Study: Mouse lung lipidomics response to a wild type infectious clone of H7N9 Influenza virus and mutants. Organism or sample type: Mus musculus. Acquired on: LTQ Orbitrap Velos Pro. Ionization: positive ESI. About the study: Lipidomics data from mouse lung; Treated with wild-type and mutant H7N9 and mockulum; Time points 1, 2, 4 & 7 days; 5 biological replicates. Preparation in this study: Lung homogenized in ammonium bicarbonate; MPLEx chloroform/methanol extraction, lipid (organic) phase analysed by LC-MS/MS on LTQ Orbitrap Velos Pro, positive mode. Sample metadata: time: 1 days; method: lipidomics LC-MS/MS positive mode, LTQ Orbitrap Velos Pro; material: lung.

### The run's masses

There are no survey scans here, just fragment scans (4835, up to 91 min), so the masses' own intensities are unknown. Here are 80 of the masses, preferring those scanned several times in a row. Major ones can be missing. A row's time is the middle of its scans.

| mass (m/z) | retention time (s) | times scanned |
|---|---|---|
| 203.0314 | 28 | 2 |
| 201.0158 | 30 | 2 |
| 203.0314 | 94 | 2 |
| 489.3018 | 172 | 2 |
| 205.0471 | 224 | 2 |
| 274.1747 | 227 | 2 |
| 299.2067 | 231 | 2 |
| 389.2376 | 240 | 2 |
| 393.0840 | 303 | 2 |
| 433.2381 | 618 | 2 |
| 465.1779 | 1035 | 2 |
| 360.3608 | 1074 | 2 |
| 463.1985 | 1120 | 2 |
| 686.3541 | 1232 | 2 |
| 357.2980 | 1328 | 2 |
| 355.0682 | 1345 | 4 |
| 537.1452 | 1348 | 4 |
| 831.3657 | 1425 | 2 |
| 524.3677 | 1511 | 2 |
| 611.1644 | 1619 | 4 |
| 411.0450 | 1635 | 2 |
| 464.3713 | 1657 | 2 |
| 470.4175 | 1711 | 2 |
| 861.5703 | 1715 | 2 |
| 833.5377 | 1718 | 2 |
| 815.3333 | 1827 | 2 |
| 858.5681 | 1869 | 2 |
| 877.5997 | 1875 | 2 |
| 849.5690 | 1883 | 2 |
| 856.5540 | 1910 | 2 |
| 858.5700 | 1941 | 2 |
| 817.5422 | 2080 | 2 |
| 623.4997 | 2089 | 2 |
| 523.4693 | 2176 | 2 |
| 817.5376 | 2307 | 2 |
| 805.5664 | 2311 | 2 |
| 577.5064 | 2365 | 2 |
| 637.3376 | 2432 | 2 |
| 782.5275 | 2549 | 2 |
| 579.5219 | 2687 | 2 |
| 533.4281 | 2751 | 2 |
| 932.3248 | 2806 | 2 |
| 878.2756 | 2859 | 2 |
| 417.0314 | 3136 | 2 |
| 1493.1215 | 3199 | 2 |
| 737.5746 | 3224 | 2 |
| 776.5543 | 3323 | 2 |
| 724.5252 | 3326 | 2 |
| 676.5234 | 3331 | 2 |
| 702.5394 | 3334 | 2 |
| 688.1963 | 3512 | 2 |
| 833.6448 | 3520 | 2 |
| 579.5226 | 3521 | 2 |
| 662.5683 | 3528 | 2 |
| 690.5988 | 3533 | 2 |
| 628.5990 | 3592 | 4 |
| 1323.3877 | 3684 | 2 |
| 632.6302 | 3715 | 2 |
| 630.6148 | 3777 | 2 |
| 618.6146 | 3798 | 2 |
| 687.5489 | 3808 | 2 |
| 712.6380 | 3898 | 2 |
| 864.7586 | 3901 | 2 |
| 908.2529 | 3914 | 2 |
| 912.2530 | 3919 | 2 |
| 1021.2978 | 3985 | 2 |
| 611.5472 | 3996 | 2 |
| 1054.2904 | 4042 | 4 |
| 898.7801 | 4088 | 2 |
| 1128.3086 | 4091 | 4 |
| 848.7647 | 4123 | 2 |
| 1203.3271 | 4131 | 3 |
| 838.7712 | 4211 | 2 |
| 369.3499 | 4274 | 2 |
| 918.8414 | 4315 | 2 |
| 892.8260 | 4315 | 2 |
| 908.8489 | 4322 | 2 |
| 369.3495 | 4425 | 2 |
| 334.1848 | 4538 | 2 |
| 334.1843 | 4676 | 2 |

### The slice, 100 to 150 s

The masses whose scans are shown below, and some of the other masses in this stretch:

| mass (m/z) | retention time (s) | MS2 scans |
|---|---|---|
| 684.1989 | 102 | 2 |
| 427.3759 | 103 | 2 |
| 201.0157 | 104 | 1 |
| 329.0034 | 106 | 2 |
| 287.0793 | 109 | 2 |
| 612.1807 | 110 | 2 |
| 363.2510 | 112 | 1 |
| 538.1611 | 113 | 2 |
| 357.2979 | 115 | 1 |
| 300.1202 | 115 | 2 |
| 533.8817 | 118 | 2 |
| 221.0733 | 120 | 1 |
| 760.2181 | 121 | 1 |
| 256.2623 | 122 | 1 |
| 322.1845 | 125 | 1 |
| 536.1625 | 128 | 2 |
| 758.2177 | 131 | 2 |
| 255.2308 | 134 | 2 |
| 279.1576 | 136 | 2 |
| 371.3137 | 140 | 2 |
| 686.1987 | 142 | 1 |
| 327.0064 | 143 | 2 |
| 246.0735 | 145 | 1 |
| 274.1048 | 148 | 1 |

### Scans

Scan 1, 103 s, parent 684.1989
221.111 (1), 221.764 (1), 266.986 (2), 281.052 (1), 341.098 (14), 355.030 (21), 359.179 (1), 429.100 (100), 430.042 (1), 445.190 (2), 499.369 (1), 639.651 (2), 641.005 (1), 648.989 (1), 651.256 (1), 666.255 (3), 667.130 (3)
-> Reads as siloxane background ion. This scan alone may not settle the call. Confidence 0.93.

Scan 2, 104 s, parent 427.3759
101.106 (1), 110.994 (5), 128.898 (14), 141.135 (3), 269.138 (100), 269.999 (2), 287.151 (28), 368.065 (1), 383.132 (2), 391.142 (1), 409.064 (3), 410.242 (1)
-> Composition C26H51O4+; not identified further. This scan alone may not settle the call. Some main peaks are unassigned, so the spectrum may be mixed.

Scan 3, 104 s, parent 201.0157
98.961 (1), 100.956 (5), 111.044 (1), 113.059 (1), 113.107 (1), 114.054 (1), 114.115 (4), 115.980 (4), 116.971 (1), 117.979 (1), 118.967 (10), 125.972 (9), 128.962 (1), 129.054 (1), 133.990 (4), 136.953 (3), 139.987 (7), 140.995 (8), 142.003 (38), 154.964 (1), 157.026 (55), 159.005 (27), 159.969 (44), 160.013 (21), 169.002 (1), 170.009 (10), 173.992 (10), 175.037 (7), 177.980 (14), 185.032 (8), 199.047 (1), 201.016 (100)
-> Losses from the precursor: C2H2O to 159.005, CO2 to 157.026, C2H4O2 to 140.995. No confident formula. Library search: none.

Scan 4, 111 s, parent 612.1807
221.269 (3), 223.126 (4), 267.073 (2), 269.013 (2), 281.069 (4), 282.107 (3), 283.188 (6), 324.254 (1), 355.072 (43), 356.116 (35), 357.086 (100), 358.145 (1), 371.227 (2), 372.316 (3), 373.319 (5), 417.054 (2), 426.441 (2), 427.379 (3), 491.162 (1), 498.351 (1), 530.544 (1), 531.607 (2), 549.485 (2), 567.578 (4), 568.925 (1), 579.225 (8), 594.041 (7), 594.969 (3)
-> Reads as siloxane background ion. This scan alone may not settle the call. Confidence 0.93.

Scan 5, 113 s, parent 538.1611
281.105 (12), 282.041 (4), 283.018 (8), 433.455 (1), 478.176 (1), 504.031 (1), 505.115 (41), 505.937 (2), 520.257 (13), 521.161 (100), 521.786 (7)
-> Candidate ion formulas, none certain: C27H28N3O7S+ 0.12. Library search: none.

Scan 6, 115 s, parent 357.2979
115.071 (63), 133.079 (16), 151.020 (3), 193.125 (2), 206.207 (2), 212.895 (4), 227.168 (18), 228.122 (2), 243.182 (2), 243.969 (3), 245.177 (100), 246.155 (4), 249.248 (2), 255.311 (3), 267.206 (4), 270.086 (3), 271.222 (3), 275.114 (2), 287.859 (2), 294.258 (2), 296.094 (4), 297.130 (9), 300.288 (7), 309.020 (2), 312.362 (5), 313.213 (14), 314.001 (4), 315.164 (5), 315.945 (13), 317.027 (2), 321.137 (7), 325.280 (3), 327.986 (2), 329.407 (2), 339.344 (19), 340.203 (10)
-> Tentative composition C21H41O4+. This scan alone may not settle the call. Some main peaks are unassigned, so the spectrum may be mixed.

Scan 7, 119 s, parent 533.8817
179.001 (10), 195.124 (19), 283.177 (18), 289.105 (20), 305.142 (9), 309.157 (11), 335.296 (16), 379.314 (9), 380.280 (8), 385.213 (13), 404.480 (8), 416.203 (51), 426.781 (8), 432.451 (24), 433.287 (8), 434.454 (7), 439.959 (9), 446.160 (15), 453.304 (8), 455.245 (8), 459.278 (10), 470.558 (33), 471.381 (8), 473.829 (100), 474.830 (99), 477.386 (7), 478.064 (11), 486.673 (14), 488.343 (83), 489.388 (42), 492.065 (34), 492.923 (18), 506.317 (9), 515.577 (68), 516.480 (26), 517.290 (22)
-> Reads as inorganic or metal-containing ion. This scan alone may not settle the call. Confidence 0.78.

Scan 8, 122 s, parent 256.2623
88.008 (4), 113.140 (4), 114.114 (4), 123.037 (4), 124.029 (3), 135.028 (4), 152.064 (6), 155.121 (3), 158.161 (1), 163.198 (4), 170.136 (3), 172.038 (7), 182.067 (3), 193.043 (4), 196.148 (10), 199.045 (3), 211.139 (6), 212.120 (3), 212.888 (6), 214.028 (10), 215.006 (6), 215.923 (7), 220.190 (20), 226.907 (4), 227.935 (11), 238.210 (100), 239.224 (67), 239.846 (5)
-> Tentative composition C16H34NO+. This scan alone may not settle the call. Some main peaks are unassigned, so the spectrum may be mixed.

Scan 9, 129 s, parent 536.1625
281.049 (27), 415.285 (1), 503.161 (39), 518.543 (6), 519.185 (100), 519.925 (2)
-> Reads as siloxane background ion. This scan alone may not settle the call. Confidence 0.93.

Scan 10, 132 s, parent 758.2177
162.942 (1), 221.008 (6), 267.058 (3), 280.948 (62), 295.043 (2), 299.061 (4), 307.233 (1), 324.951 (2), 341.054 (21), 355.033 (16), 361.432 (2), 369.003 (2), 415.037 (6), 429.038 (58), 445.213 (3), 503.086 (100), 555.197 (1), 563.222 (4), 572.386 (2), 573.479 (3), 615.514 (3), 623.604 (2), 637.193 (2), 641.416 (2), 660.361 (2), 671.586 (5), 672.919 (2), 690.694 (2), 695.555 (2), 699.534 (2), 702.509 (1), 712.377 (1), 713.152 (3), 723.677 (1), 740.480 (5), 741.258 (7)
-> Reads as siloxane background ion. This scan alone may not settle the call. Confidence 0.93.

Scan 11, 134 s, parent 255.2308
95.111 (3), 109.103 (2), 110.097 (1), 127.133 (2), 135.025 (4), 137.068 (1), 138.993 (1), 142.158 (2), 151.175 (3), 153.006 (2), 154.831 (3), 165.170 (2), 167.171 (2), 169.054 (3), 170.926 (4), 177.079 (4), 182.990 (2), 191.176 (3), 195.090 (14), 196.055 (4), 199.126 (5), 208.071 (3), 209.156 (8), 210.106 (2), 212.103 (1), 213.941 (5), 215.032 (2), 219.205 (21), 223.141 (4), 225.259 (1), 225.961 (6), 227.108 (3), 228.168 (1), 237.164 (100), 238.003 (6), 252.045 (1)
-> Tentative composition C16H31O2+. This scan alone may not settle the call. Some main peaks are unassigned, so the spectrum may be mixed.

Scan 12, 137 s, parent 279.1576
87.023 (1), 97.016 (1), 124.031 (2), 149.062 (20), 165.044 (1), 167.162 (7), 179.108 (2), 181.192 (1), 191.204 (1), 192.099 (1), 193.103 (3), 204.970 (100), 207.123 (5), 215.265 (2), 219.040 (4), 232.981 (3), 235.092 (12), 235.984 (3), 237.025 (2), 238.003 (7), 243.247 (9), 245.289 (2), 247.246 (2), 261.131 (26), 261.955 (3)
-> Composition C16H23O4+; not identified further. This scan alone may not settle the call. Some main peaks are unassigned, so the spectrum may be mixed.

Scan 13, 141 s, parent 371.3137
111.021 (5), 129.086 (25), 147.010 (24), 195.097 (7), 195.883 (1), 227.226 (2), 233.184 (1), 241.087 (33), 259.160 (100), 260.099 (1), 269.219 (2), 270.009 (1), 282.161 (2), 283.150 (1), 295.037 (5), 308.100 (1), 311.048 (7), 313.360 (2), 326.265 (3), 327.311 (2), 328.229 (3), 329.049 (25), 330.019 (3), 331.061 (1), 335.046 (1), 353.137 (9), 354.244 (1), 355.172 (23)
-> Composition C22H43O4+; not identified further. This scan alone may not settle the call. Some main peaks are unassigned, so the spectrum may be mixed.

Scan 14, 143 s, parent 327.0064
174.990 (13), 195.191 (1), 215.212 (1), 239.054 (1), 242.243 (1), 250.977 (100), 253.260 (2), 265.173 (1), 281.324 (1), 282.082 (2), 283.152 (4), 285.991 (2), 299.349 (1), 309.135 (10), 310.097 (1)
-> Tentative composition C9H19Cl3O4P+. This scan alone may not settle the call.

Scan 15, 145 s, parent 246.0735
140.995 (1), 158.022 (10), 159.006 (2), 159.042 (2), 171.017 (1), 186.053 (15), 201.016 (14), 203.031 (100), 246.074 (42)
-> Losses from the precursor: C2H7N to 201.016, C2H4O2 to 186.053. No confident formula. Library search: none.

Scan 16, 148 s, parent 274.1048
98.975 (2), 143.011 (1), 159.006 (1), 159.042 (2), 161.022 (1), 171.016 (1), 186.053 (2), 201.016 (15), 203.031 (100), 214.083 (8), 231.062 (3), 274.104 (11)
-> No confident formula. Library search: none.

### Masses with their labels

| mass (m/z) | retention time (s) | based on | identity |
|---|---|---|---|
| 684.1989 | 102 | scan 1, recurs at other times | probably a siloxane background ion (perhaps background, or a peak's tail) |
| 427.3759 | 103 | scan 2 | probably C26H51O4+ (the spectrum may be mixed) |
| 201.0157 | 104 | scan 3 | unknown |
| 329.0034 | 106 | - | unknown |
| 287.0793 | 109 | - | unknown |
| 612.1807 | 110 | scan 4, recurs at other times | probably a siloxane background ion (perhaps background, or a peak's tail) |
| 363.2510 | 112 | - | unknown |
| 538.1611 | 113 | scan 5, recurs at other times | unknown (perhaps background, or a peak's tail) |
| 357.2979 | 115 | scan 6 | tentatively C21H41O4+ (the spectrum may be mixed) |
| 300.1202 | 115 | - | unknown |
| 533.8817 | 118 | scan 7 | probably an inorganic or metal-containing ion |
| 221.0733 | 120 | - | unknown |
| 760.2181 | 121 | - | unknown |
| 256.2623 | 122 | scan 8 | tentatively C16H34NO+ (the spectrum may be mixed) |
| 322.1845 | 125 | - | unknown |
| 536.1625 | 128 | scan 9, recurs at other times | probably a siloxane background ion (perhaps background, or a peak's tail) |
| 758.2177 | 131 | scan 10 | probably a siloxane background ion |
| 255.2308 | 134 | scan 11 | tentatively C16H31O2+ (the spectrum may be mixed) |
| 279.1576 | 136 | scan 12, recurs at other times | probably C16H23O4+ (the spectrum may be mixed) (perhaps background, or a peak's tail) |
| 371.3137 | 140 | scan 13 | probably C22H43O4+ (the spectrum may be mixed) |
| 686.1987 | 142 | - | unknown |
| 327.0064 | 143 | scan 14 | tentatively C9H19Cl3O4P+ |
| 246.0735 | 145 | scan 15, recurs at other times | unknown (perhaps background, or a peak's tail) |
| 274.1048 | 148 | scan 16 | unknown |